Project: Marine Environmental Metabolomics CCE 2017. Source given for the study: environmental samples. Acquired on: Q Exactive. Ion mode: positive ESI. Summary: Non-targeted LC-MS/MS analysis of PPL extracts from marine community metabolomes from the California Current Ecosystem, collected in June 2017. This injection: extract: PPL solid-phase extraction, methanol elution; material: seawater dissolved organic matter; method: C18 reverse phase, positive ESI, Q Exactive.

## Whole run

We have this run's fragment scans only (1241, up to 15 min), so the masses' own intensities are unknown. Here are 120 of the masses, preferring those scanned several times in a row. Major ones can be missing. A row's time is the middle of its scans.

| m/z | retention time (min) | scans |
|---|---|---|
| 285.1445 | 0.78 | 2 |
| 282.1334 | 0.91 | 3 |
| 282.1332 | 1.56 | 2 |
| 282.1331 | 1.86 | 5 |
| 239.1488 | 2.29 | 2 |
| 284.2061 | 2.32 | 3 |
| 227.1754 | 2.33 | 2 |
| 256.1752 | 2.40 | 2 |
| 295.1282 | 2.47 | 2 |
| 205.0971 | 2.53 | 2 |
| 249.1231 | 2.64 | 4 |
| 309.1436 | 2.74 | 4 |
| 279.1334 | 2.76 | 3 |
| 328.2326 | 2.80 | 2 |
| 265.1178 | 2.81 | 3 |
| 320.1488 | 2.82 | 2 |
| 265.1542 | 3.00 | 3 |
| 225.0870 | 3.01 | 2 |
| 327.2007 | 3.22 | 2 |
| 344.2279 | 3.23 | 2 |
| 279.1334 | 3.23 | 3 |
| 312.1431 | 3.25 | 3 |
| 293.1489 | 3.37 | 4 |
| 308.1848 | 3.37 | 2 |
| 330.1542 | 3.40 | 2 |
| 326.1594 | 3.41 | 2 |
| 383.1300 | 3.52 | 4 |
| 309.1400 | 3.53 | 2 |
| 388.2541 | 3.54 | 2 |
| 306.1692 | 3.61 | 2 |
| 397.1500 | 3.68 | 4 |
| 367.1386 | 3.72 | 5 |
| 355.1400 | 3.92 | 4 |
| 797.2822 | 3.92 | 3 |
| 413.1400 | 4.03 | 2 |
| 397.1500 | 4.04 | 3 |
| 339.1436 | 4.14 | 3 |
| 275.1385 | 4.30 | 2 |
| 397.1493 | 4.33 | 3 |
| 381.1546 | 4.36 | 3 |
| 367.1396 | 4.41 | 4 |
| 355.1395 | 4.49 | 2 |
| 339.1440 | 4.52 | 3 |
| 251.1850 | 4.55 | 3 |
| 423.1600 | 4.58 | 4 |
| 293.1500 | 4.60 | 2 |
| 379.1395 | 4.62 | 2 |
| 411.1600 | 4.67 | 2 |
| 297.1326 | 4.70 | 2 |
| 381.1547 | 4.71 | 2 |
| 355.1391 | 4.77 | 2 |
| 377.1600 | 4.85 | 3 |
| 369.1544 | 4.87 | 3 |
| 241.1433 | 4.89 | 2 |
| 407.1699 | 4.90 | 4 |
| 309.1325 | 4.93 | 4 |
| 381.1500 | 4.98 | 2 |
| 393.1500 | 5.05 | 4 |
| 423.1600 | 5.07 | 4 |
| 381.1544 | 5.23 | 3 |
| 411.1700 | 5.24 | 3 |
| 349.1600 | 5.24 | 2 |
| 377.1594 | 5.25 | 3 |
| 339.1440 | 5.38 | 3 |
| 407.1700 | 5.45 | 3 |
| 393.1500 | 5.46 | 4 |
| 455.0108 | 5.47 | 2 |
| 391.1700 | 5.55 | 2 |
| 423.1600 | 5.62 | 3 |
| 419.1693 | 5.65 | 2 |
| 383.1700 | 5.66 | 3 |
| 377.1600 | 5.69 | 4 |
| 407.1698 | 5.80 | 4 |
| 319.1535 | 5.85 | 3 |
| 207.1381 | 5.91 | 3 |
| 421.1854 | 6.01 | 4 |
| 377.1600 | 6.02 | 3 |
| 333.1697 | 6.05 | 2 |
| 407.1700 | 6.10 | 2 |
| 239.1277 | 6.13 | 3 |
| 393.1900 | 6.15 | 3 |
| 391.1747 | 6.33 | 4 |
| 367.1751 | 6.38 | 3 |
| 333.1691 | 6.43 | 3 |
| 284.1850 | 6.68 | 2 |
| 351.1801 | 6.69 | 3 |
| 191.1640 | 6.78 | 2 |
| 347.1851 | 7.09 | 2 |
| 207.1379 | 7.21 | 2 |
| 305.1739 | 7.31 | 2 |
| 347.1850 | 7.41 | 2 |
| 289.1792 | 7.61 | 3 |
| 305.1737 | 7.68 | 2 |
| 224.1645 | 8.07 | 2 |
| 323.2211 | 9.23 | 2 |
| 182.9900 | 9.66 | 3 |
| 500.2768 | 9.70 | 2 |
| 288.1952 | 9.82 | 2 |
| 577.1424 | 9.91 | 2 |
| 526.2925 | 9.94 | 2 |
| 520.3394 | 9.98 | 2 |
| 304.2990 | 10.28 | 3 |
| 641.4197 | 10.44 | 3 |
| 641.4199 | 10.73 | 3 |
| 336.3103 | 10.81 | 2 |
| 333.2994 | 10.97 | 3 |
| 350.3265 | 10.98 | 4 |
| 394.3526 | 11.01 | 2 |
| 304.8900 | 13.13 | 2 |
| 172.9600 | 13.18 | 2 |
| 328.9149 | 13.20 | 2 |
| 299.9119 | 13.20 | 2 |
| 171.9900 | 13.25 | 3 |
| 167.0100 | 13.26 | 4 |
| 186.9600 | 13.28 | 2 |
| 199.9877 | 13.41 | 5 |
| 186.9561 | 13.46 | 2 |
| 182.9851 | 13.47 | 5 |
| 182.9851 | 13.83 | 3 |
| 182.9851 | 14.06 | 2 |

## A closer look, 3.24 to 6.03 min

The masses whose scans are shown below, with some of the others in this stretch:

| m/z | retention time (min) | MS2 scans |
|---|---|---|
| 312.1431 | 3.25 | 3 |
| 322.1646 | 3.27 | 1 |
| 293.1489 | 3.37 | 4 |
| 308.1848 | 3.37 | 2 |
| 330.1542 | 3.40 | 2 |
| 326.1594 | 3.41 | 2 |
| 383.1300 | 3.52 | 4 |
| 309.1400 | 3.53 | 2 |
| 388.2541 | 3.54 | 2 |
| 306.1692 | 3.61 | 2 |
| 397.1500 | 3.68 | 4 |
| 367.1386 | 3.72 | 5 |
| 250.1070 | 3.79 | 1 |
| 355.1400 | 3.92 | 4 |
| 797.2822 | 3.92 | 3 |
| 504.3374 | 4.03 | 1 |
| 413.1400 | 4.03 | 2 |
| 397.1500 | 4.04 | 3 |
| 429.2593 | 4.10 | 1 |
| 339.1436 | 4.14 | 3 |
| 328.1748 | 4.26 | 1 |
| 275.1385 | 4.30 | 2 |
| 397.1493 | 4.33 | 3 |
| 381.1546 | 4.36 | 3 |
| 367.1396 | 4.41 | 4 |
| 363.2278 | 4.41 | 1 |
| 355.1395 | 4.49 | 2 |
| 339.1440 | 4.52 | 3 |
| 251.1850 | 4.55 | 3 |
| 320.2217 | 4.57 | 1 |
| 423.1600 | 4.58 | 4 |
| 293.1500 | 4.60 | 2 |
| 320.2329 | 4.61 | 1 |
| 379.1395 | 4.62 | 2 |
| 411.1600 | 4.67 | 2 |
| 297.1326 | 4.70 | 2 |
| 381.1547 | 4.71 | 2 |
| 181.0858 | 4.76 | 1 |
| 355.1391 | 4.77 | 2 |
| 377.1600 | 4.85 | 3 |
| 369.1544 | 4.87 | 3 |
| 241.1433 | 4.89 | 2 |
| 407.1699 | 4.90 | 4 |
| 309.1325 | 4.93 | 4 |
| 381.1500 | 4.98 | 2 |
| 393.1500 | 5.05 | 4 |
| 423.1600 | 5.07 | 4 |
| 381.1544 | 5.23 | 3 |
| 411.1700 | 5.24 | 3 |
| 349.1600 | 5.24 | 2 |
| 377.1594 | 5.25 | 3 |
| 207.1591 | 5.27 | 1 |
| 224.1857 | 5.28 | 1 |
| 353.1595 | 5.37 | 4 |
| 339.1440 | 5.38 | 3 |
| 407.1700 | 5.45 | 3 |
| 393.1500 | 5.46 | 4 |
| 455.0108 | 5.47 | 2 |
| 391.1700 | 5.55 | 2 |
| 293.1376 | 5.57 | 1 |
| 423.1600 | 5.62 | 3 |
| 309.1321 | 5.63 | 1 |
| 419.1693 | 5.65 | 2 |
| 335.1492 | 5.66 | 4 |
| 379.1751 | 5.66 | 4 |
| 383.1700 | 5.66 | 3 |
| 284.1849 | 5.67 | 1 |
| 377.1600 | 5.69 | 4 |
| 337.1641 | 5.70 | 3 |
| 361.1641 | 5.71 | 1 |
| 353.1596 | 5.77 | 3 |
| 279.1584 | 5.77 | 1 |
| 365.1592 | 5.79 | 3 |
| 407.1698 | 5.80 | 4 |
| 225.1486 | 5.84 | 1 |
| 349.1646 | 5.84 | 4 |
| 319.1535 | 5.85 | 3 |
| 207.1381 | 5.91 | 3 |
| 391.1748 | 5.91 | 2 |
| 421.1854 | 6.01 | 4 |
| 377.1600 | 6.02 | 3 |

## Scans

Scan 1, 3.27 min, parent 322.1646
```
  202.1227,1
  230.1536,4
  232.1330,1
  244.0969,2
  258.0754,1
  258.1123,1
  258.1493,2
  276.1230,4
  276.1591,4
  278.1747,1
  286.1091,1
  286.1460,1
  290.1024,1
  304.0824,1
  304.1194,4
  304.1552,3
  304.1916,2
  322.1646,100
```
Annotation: Likely formula C17H23NO5 ([M+H]+, ion C17H24NO5+).
Fragment ions: m/z 202.1227 C13H16NO+ | m/z 230.1536 C15H20NO+ | m/z 232.1330 C14H18NO2+ | m/z 244.0969 C14H14NO3+ | m/z 258.1123 C15H16NO3+ | m/z 258.1493 C16H20NO2+ | m/z 276.1230 C15H18NO4+ | m/z 276.1591 C16H22NO3+ | m/z 278.1747 C16H24NO3+ | m/z 304.1552 C17H22NO4+ | m/z 322.1646 C17H24NO5+ precursor

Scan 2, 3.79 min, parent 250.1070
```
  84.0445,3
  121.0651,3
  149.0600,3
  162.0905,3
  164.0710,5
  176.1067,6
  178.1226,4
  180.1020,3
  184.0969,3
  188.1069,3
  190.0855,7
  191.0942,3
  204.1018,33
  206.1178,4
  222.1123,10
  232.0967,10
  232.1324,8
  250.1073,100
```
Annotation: The ion is C13H16NO4+.
Fragment ions: m/z 84.0445 C4H6NO+ | m/z 121.0651 C8H9O+ | m/z 149.0600 C9H9O2+ | m/z 162.0905 C10H12NO+ | m/z 164.0710 C9H10NO2+ | m/z 176.1067 C11H14NO+ | m/z 178.1226 C11H16NO+ | m/z 180.1020 C10H14NO2+ | m/z 184.0969 C9H14NO3+ | m/z 188.1069 C12H14NO+ | m/z 190.0855 C11H12NO2+ | m/z 204.1018 C12H14NO2+ | m/z 206.1178 C12H16NO2+ | m/z 222.1123 C12H16NO3+ | m/z 232.0967 C13H14NO3+ | m/z 250.1073 C13H16NO4+ precursor

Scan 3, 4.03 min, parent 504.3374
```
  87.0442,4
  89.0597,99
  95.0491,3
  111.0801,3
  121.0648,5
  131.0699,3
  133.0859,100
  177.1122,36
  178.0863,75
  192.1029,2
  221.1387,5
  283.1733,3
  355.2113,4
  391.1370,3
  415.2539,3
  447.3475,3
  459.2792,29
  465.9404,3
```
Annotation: The ion is C22H50NO11+. Likely class: Organooxygen compounds.
Fragment ions: m/z 87.0442 C4H7O2+ | m/z 89.0597 C4H9O2+ | m/z 121.0648 C8H9O+ | m/z 133.0859 C6H13O3+ | m/z 177.1122 C8H17O4+ | m/z 178.0863 C10H12NO2+ | m/z 221.1387 C10H21O5+ | m/z 459.2792 C20H43O11+

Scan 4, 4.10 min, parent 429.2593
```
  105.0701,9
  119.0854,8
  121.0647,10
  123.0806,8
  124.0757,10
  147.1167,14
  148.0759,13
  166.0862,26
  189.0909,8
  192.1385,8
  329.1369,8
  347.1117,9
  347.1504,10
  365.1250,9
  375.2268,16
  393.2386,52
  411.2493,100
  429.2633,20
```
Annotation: Likely formula C21H36N2O7 ([M+H]+, ion C21H37N2O7+).
Fragment ions: m/z 105.0701 C8H9+ | m/z 119.0854 C9H11+ | m/z 121.0647 C8H9O+ | m/z 123.0806 C8H11O+ | m/z 124.0757 C7H10NO+ | m/z 147.1167 C11H15+ | m/z 148.0759 C9H10NO+ | m/z 166.0862 C9H12NO2+ | m/z 189.0909 C12H13O2+ | m/z 192.1385 C12H18NO+ | m/z 375.2268 C21H31N2O4+ | m/z 393.2386 C21H33N2O5+ | m/z 411.2493 C21H35N2O6+ | m/z 429.2633 C21H37N2O7+ precursor

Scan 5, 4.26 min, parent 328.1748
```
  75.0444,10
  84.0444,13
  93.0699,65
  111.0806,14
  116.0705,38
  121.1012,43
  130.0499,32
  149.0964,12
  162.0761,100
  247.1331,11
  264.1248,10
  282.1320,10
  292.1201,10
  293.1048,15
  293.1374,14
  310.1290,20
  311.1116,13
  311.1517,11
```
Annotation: The ion is C16H26NO6+.
Fragment ions: m/z 75.0444 C3H7O2+ | m/z 84.0444 C4H6NO+ | m/z 93.0699 C7H9+ | m/z 111.0806 C7H11O+ | m/z 116.0705 C5H10NO2+ | m/z 121.1012 C9H13+ | m/z 130.0499 C5H8NO3+ | m/z 149.0964 C10H13O+ | m/z 162.0761 C6H12NO4+ | m/z 247.1331 C15H19O3+ | m/z 293.1374 C16H21O5+

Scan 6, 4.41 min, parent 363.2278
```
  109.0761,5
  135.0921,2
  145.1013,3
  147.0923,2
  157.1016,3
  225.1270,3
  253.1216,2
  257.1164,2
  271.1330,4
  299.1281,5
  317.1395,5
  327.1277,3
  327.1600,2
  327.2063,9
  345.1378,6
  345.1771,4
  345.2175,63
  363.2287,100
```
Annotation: Level 4: C20H30N2O4 | [M+H]+.
Fragment ions: m/z 109.0761 C6H9N2+ | m/z 145.1013 C11H13+ | m/z 157.1016 C12H13+ | m/z 271.1330 C17H19O3+ | m/z 327.2063 C20H27N2O2+ | m/z 345.2175 C20H29N2O3+ | m/z 363.2287 C20H31N2O4+ precursor

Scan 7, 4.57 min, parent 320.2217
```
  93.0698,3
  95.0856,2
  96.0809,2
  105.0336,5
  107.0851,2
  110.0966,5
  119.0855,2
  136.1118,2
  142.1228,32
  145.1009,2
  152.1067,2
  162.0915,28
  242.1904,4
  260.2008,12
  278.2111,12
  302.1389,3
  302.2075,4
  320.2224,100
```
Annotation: The ion is C19H30NO3+.
Fragment ions: m/z 93.0698 C7H9+ | m/z 95.0856 C7H11+ | m/z 96.0809 C6H10N+ | m/z 105.0336 C7H5O+ | m/z 107.0851 C8H11+ | m/z 110.0966 C7H12N+ | m/z 119.0855 C9H11+ | m/z 136.1118 C9H14N+ | m/z 142.1228 C8H16NO+ | m/z 145.1009 C11H13+ | m/z 152.1067 C9H14NO+ | m/z 162.0915 C10H12NO+ | m/z 242.1904 C17H24N+ | m/z 260.2008 C17H26NO+ | m/z 278.2111 C17H28NO2+ | m/z 320.2224 C19H30NO3+ precursor

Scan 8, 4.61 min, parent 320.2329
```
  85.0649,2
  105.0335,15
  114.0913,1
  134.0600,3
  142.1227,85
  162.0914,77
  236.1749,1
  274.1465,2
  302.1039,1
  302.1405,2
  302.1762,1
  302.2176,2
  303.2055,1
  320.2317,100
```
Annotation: Likely formula C18H29N3O2 ([M+H]+, ion C18H30N3O2+). Likely class: Benzene and substituted derivatives.
Fragment ions: m/z 105.0335 C7H5O+ | m/z 142.1227 C8H16NO+ | m/z 162.0914 C10H12NO+ | m/z 320.2317 C18H30N3O2+ precursor

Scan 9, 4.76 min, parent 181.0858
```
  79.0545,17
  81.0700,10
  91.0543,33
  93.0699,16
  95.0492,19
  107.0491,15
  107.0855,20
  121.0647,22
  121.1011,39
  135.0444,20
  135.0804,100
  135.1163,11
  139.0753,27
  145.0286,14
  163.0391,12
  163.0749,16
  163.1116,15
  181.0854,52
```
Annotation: The ion is C10H13O3+.
Fragment ions: m/z 79.0545 C6H7+ | m/z 81.0700 C6H9+ | m/z 91.0543 C7H7+ | m/z 93.0699 C7H9+ | m/z 95.0492 C6H7O+ | m/z 107.0491 C7H7O+ | m/z 107.0855 C8H11+ | m/z 121.0647 C8H9O+ | m/z 135.0444 C8H7O2+ | m/z 135.0804 C9H11O+ | m/z 139.0753 C8H11O2+ | m/z 163.0749 C10H11O2+ | m/z 181.0854 C10H13O3+ precursor

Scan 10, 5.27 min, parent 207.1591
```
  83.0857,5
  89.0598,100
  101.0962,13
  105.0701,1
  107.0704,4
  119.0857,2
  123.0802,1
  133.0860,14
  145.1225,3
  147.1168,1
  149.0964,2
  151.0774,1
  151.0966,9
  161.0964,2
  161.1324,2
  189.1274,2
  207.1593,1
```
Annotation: The ion is C10H23O4+. Likely class: Organooxygen compounds.
Fragment ions: m/z 83.0857 C6H11+ | m/z 89.0598 C4H9O2+ | m/z 101.0962 C6H13O+ | m/z 133.0860 C6H13O3+ | m/z 151.0966 C6H15O4+ | m/z 207.1593 C10H23O4+ precursor

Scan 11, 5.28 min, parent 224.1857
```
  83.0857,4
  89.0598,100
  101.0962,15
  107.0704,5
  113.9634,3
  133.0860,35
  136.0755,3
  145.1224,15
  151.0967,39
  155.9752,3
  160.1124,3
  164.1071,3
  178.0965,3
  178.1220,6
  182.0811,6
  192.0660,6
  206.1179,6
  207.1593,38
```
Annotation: C10H22O4, seen as [M+NH4]+; assigned to Triethylene glycol monobutyl ether, CCCCOCCOCCOCCO. Likely class: Organooxygen compounds.
Structure candidates for C10H22O4 [M+NH4]+, most likely first: 0.94 Triethylene glycol monobutyl ether, CCCCOCCOCCOCCO | 0.06 other
Fragment ions: m/z 83.0857 C6H11+ | m/z 89.0598 C4H9O2+ (piece *CCOCCO) | m/z 101.0962 C6H13O+ (piece *CCOCCCC) | m/z 107.0704 C4H11O3+ (piece *OCCOCCO) | m/z 145.1224 C8H17O2+ (piece *CCOCCOCCCC) | m/z 151.0967 C6H15O4+ (piece *OCCOCCOCCO) | m/z 207.1593 C10H23O4+

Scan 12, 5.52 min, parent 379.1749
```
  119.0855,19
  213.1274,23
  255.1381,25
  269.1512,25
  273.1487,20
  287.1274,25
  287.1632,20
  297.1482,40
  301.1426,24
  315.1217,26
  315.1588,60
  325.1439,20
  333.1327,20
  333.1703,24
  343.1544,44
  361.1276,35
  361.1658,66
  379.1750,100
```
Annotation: Likely formula C20H26O7 ([M+H]+, ion C20H27O7+).
Fragment ions: m/z 119.0855 C9H11+ | m/z 213.1274 C15H17O+ | m/z 255.1381 C17H19O2+ | m/z 273.1487 C17H21O3+ | m/z 287.1274 C17H19O4+ | m/z 297.1482 C19H21O3+ | m/z 301.1426 C18H21O4+ | m/z 315.1217 C18H19O5+ | m/z 315.1588 C19H23O4+ | m/z 325.1439 C20H21O4+ | m/z 333.1327 C18H21O6+ | m/z 333.1703 C19H25O5+ | m/z 343.1544 C20H23O5+ | m/z 361.1658 C20H25O6+ | m/z 379.1750 C20H27O7+ precursor

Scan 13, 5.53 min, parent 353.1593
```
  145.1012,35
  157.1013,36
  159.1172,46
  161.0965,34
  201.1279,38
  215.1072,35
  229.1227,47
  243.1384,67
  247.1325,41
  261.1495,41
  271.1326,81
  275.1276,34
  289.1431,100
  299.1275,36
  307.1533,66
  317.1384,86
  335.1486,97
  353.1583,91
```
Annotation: Likely formula C18H24O7 ([M+H]+, ion C18H25O7+).
Fragment ions: m/z 145.1012 C11H13+ | m/z 157.1013 C12H13+ | m/z 159.1172 C12H15+ | m/z 161.0965 C11H13O+ | m/z 201.1279 C14H17O+ | m/z 215.1072 C14H15O2+ | m/z 229.1227 C15H17O2+ | m/z 243.1384 C16H19O2+ | m/z 247.1325 C15H19O3+ | m/z 261.1495 C16H21O3+ | m/z 271.1326 C17H19O3+ | m/z 275.1276 C16H19O4+ | m/z 289.1431 C17H21O4+ | m/z 299.1275 C18H19O4+ | m/z 307.1533 C17H23O5+ | m/z 317.1384 C18H21O5+ | m/z 335.1486 C18H23O6+ | m/z 353.1583 C18H25O7+ precursor

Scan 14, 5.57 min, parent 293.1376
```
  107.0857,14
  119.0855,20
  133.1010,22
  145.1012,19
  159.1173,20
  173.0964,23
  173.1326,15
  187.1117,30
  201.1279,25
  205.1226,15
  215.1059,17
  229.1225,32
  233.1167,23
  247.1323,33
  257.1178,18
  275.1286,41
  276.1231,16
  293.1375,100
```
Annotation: The ion is C16H21O5+.
Fragment ions: m/z 107.0857 C8H11+ | m/z 119.0855 C9H11+ | m/z 133.1010 C10H13+ | m/z 145.1012 C11H13+ | m/z 159.1173 C12H15+ | m/z 173.0964 C12H13O+ | m/z 173.1326 C13H17+ | m/z 187.1117 C13H15O+ | m/z 201.1279 C14H17O+ | m/z 205.1226 C13H17O2+ | m/z 215.1059 C14H15O2+ | m/z 229.1225 C15H17O2+ | m/z 233.1167 C14H17O3+ | m/z 247.1323 C15H19O3+ | m/z 257.1178 C16H17O3+ | m/z 275.1286 C16H19O4+ | m/z 293.1375 C16H21O5+ precursor

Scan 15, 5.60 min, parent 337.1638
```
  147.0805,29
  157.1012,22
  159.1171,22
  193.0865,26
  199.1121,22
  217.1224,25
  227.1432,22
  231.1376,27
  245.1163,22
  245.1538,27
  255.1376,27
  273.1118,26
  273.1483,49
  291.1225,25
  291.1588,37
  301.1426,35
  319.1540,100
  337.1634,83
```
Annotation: The ion is C18H25O6+.
Fragment ions: m/z 147.0805 C10H11O+ | m/z 157.1012 C12H13+ | m/z 159.1171 C12H15+ | m/z 193.0865 C11H13O3+ | m/z 199.1121 C14H15O+ | m/z 217.1224 C14H17O2+ | m/z 227.1432 C16H19O+ | m/z 231.1376 C15H19O2+ | m/z 245.1538 C16H21O2+ | m/z 255.1376 C17H19O2+ | m/z 273.1118 C16H17O4+ | m/z 273.1483 C17H21O3+ | m/z 291.1225 C16H19O5+ | m/z 291.1588 C17H23O4+ | m/z 301.1426 C18H21O4+ | m/z 319.1540 C18H23O5+ | m/z 337.1634 C18H25O6+ precursor

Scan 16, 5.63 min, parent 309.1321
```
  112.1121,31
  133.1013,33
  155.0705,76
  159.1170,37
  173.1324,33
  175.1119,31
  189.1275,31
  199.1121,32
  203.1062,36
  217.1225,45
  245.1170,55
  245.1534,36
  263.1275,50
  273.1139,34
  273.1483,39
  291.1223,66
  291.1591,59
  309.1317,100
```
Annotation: The ion is C16H21O6+.
Fragment ions: m/z 133.1013 C10H13+ | m/z 155.0705 C8H11O3+ | m/z 159.1170 C12H15+ | m/z 173.1324 C13H17+ | m/z 175.1119 C12H15O+ | m/z 189.1275 C13H17O+ | m/z 199.1121 C14H15O+ | m/z 203.1062 C13H15O2+ | m/z 217.1225 C14H17O2+ | m/z 245.1170 C15H17O3+ | m/z 263.1275 C15H19O4+ | m/z 291.1223 C16H19O5+ | m/z 309.1317 C16H21O6+ precursor

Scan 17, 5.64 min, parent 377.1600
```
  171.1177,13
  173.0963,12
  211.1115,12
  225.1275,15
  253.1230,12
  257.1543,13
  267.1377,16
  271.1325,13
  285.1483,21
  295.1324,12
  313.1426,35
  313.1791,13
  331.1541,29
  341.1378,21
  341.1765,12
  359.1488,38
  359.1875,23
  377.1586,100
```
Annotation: The ion is C20H25O7+.
Fragment ions: m/z 171.1177 C13H15+ | m/z 173.0963 C12H13O+ | m/z 211.1115 C15H15O+ | m/z 225.1275 C16H17O+ | m/z 253.1230 C17H17O2+ | m/z 257.1543 C17H21O2+ | m/z 267.1377 C18H19O2+ | m/z 271.1325 C17H19O3+ | m/z 285.1483 C18H21O3+ | m/z 295.1324 C19H19O3+ | m/z 313.1426 C19H21O4+ | m/z 331.1541 C19H23O5+ | m/z 341.1378 C20H21O5+ | m/z 359.1488 C20H23O6+ | m/z 377.1586 C20H25O7+ precursor

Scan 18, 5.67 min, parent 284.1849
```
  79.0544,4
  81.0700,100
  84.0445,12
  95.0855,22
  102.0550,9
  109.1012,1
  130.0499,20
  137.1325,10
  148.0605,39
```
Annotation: C15H26NO4, seen as [M]+. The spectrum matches N-geranyl-L-glutamic acid, O=C(O)C(CCC(=O)O)[NH2+]CC=C(C)CCC=C(C)C (MSI level 2).
Fragment ions: m/z 79.0544 C6H7+ | m/z 81.0700 C6H9+ | m/z 84.0445 C4H6NO+ | m/z 95.0855 C7H11+ | m/z 102.0550 C4H8NO2+ | m/z 109.1012 C8H13+ | m/z 130.0499 C5H8NO3+ | m/z 137.1325 C10H17+ (piece *CC=C(C)CCC=C(C)C) | m/z 148.0605 C5H10NO4+

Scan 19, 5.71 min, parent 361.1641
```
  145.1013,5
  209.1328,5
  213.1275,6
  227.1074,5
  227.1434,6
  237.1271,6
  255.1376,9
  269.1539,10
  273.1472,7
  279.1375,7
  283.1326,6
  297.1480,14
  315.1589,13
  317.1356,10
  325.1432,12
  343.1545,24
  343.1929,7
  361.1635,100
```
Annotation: The ion is C20H25O6+.
Fragment ions: m/z 145.1013 C11H13+ | m/z 209.1328 C16H17+ | m/z 213.1275 C15H17O+ | m/z 227.1074 C15H15O2+ | m/z 227.1434 C16H19O+ | m/z 237.1271 C17H17O+ | m/z 255.1376 C17H19O2+ | m/z 269.1539 C18H21O2+ | m/z 279.1375 C19H19O2+ | m/z 283.1326 C18H19O3+ | m/z 297.1480 C19H21O3+ | m/z 315.1589 C19H23O4+ | m/z 325.1432 C20H21O4+ | m/z 343.1545 C20H23O5+ | m/z 361.1635 C20H25O6+ precursor

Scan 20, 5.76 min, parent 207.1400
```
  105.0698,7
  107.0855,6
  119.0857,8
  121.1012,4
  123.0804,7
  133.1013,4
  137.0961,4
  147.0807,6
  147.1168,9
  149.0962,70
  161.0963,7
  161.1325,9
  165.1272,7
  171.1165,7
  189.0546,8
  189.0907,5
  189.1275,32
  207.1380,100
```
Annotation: The ion is C13H19O2+.
Fragment ions: m/z 105.0698 C8H9+ | m/z 107.0855 C8H11+ | m/z 119.0857 C9H11+ | m/z 121.1012 C9H13+ | m/z 123.0804 C8H11O+ | m/z 133.1013 C10H13+ | m/z 137.0961 C9H13O+ | m/z 147.0807 C10H11O+ | m/z 147.1168 C11H15+ | m/z 149.0962 C10H13O+ | m/z 161.0963 C11H13O+ | m/z 161.1325 C12H17+ | m/z 165.1272 C11H17O+ | m/z 171.1165 C13H15+ | m/z 189.1275 C13H17O+ | m/z 207.1380 C13H19O2+ precursor

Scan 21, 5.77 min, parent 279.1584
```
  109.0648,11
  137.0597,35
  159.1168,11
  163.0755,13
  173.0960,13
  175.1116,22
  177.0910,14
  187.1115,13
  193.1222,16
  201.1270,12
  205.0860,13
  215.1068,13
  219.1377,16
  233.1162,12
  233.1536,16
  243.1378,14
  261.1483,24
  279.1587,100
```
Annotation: The ion is C16H23O4+.
Fragment ions: m/z 109.0648 C7H9O+ | m/z 137.0597 C8H9O2+ | m/z 159.1168 C12H15+ | m/z 163.0755 C10H11O2+ | m/z 173.0960 C12H13O+ | m/z 175.1116 C12H15O+ | m/z 177.0910 C11H13O2+ | m/z 187.1115 C13H15O+ | m/z 193.1222 C12H17O2+ | m/z 201.1270 C14H17O+ | m/z 205.0860 C12H13O3+ | m/z 215.1068 C14H15O2+ | m/z 219.1377 C14H19O2+ | m/z 233.1536 C15H21O2+ | m/z 243.1378 C16H19O2+ | m/z 261.1483 C16H21O3+ | m/z 279.1587 C16H23O4+ precursor

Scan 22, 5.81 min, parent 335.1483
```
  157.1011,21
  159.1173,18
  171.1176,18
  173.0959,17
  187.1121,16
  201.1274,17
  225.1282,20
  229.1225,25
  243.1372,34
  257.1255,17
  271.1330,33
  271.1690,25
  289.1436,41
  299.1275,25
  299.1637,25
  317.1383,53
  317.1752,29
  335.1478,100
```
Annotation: The ion is C18H23O6+.
Fragment ions: m/z 157.1011 C12H13+ | m/z 159.1173 C12H15+ | m/z 171.1176 C13H15+ | m/z 173.0959 C12H13O+ | m/z 187.1121 C13H15O+ | m/z 201.1274 C14H17O+ | m/z 225.1282 C16H17O+ | m/z 229.1225 C15H17O2+ | m/z 243.1372 C16H19O2+ | m/z 271.1330 C17H19O3+ | m/z 289.1436 C17H21O4+ | m/z 299.1275 C18H19O4+ | m/z 317.1383 C18H21O5+ | m/z 335.1478 C18H23O6+ precursor

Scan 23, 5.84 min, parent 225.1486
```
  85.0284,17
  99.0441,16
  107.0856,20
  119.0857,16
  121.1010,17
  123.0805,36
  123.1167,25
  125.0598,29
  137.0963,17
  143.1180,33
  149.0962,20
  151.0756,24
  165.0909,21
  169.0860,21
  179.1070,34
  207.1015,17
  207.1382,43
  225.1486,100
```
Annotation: Likely formula C13H20O3 ([M+H]+, ion C13H21O3+).
Fragment ions: m/z 85.0284 C4H5O2+ | m/z 99.0441 C5H7O2+ | m/z 107.0856 C8H11+ | m/z 119.0857 C9H11+ | m/z 121.1010 C9H13+ | m/z 123.0805 C8H11O+ | m/z 123.1167 C9H15+ | m/z 125.0598 C7H9O2+ | m/z 137.0963 C9H13O+ | m/z 149.0962 C10H13O+ | m/z 151.0756 C9H11O2+ | m/z 165.0909 C10H13O2+ | m/z 169.0860 C9H13O3+ | m/z 179.1070 C11H15O2+ | m/z 207.1382 C13H19O2+ | m/z 225.1486 C13H21O3+ precursor

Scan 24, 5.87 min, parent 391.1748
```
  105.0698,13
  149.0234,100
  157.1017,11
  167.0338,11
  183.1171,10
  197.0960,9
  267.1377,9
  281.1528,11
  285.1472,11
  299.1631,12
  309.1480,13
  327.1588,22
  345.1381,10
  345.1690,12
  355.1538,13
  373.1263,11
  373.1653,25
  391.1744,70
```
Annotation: The ion is C21H27O7+.
Fragment ions: m/z 105.0698 C8H9+ | m/z 149.0234 C8H5O3+ | m/z 157.1017 C12H13+ | m/z 167.0338 C8H7O4+ | m/z 183.1171 C14H15+ | m/z 197.0960 C14H13O+ | m/z 267.1377 C18H19O2+ | m/z 281.1528 C19H21O2+ | m/z 309.1480 C20H21O3+ | m/z 327.1588 C20H23O4+ | m/z 345.1690 C20H25O5+ | m/z 355.1538 C21H23O5+ | m/z 373.1653 C21H25O6+ | m/z 391.1744 C21H27O7+ precursor

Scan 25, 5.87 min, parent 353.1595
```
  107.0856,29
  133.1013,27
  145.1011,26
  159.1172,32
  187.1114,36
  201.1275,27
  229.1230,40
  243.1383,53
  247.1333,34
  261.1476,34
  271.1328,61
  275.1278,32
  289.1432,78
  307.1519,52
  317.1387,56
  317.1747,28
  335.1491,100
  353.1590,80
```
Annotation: Likely formula C18H24O7 ([M+H]+, ion C18H25O7+).
Fragment ions: m/z 107.0856 C8H11+ | m/z 133.1013 C10H13+ | m/z 145.1011 C11H13+ | m/z 159.1172 C12H15+ | m/z 187.1114 C13H15O+ | m/z 201.1275 C14H17O+ | m/z 229.1230 C15H17O2+ | m/z 243.1383 C16H19O2+ | m/z 247.1333 C15H19O3+ | m/z 271.1328 C17H19O3+ | m/z 275.1278 C16H19O4+ | m/z 289.1432 C17H21O4+ | m/z 317.1387 C18H21O5+ | m/z 335.1491 C18H23O6+ | m/z 353.1590 C18H25O7+ precursor

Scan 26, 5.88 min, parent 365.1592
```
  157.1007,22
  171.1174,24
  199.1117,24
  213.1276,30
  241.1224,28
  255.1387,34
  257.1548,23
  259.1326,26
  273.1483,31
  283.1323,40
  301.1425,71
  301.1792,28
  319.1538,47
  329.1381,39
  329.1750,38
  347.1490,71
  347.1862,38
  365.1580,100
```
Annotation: Likely formula C19H24O7 ([M+H]+, ion C19H25O7+).
Fragment ions: m/z 157.1007 C12H13+ | m/z 171.1174 C13H15+ | m/z 199.1117 C14H15O+ | m/z 213.1276 C15H17O+ | m/z 241.1224 C16H17O2+ | m/z 255.1387 C17H19O2+ | m/z 259.1326 C16H19O3+ | m/z 273.1483 C17H21O3+ | m/z 283.1323 C18H19O3+ | m/z 301.1425 C18H21O4+ | m/z 319.1538 C18H23O5+ | m/z 329.1381 C19H21O5+ | m/z 347.1490 C19H23O6+ | m/z 365.1580 C19H25O7+ precursor

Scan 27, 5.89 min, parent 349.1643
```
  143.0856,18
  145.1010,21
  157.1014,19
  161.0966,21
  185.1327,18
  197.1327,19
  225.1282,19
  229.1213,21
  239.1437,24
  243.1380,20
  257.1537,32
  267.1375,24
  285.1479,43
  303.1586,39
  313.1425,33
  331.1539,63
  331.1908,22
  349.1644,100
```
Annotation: The ion is C19H25O6+.
Fragment ions: m/z 143.0856 C11H11+ | m/z 145.1010 C11H13+ | m/z 157.1014 C12H13+ | m/z 161.0966 C11H13O+ | m/z 185.1327 C14H17+ | m/z 197.1327 C15H17+ | m/z 225.1282 C16H17O+ | m/z 239.1437 C17H19O+ | m/z 243.1380 C16H19O2+ | m/z 257.1537 C17H21O2+ | m/z 267.1375 C18H19O2+ | m/z 285.1479 C18H21O3+ | m/z 303.1586 C18H23O4+ | m/z 313.1425 C19H21O4+ | m/z 331.1539 C19H23O5+ | m/z 349.1644 C19H25O6+ precursor

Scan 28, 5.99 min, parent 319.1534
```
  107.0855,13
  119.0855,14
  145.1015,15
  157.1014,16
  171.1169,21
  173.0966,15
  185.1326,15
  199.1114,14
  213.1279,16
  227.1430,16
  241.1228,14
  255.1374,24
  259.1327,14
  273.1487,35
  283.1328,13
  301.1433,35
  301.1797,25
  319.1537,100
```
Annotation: The ion is C18H23O5+.
Fragment ions: m/z 107.0855 C8H11+ | m/z 119.0855 C9H11+ | m/z 145.1015 C11H13+ | m/z 157.1014 C12H13+ | m/z 171.1169 C13H15+ | m/z 173.0966 C12H13O+ | m/z 185.1326 C14H17+ | m/z 199.1114 C14H15O+ | m/z 213.1279 C15H17O+ | m/z 227.1430 C16H19O+ | m/z 241.1228 C16H17O2+ | m/z 255.1374 C17H19O2+ | m/z 259.1327 C16H19O3+ | m/z 273.1487 C17H21O3+ | m/z 283.1328 C18H19O3+ | m/z 301.1433 C18H21O4+ | m/z 319.1537 C18H23O5+ precursor

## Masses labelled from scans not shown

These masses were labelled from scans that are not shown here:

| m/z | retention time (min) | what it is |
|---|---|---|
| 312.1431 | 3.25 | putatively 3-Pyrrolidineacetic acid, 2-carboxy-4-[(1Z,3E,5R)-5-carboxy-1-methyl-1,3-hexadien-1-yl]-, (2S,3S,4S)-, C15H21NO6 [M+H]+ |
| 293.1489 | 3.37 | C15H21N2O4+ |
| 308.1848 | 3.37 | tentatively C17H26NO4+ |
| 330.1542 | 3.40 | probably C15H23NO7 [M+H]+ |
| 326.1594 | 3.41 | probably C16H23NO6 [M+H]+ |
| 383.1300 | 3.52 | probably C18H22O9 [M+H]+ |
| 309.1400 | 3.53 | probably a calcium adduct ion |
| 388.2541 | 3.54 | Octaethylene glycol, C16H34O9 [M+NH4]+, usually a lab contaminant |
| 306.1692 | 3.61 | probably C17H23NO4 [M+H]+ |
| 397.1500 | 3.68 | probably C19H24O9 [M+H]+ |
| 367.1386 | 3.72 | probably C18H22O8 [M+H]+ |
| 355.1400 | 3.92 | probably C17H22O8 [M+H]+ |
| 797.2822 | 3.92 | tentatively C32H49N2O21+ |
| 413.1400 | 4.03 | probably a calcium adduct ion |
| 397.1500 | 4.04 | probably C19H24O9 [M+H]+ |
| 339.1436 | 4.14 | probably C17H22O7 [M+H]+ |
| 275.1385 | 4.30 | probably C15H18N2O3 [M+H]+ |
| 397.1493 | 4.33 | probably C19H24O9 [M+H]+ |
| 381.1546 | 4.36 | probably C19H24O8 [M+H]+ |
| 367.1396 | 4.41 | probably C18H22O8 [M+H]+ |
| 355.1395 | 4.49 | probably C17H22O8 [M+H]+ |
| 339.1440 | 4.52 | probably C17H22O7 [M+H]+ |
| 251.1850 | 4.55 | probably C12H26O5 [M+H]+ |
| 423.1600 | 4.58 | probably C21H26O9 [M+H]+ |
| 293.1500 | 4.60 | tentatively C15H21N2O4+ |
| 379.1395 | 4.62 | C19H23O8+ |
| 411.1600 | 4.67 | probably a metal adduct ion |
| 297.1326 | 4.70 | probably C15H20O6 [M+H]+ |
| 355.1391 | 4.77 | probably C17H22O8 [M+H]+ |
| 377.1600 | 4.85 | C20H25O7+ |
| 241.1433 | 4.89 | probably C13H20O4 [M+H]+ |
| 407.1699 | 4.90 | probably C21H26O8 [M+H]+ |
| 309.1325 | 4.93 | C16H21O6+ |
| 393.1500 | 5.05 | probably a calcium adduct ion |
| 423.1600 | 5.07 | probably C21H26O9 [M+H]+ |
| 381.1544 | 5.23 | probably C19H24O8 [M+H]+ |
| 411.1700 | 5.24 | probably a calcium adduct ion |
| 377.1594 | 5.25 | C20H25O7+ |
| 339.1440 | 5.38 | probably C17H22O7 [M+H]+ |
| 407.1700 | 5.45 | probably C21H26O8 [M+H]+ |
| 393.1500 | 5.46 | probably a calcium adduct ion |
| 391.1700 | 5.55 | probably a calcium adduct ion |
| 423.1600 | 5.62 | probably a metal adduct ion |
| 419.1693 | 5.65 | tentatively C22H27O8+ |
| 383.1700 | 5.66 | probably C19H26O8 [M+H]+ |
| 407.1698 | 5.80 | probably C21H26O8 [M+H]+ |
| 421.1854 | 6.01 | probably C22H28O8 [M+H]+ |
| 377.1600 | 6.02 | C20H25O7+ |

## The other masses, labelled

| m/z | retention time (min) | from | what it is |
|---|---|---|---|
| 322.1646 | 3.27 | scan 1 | probably C17H23NO5 [M+H]+ |
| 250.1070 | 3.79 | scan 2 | C13H16NO4+ |
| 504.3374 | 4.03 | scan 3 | C22H50NO11+, in a PEG-type series, so probably a contaminant |
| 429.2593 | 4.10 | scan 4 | probably C21H36N2O7 [M+H]+ |
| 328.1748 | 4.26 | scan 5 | C16H26NO6+ |
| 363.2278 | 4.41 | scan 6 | probably C20H30N2O4 [M+H]+ |
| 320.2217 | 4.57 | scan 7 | C19H30NO3+ |
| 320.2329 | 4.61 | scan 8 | probably C18H29N3O2 [M+H]+ |
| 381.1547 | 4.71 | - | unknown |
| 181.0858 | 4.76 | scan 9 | C10H13O3+ |
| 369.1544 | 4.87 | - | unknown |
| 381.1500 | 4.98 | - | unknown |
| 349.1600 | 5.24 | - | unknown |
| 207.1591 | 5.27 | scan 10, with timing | probably [M+H]+ of the molecule that gives 224.1857 (Triethylene glycol monobutyl ether), usually a lab contaminant |
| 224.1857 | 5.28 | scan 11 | Triethylene glycol monobutyl ether, C10H22O4 [M+NH4]+, usually a lab contaminant |
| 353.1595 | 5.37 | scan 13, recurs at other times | probably C18H24O7 [M+H]+ (perhaps background, or a peak's tail) |
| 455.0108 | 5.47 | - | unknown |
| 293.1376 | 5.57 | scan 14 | C16H21O5+ |
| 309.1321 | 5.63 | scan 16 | C16H21O6+ |
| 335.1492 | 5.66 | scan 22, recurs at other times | C18H23O6+ (perhaps background, or a peak's tail) |
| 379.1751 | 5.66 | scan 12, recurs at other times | probably C20H26O7 [M+H]+ (perhaps background, or a peak's tail) |
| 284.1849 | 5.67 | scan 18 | putatively N-geranyl-L-glutamic acid, C15H26NO4 [M]+ |
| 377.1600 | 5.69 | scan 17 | C20H25O7+ |
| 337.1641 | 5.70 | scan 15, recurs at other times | C18H25O6+ (perhaps background, or a peak's tail) |
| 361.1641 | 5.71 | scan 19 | C20H25O6+ |
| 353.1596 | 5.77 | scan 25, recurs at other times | probably C18H24O7 [M+H]+ (perhaps background, or a peak's tail) |
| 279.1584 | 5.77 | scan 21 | C16H23O4+ |
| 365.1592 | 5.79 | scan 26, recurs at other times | probably C19H24O7 [M+H]+ (perhaps background, or a peak's tail) |
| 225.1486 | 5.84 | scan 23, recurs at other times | probably C13H20O3 [M+H]+ (perhaps background, or a peak's tail) |
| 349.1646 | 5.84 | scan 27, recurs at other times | C19H25O6+ (perhaps background, or a peak's tail) |
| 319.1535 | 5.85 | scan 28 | C18H23O5+ |
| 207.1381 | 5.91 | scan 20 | C13H19O2+ |
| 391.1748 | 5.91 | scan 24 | C21H27O7+ |

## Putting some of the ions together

- At 5.28 min, 2 masses probably come from one molecule, Triethylene glycol monobutyl ether (C10H22O4), usually a lab contaminant: 224.1857 [M+NH4]+ and 207.1591 [M+H]+.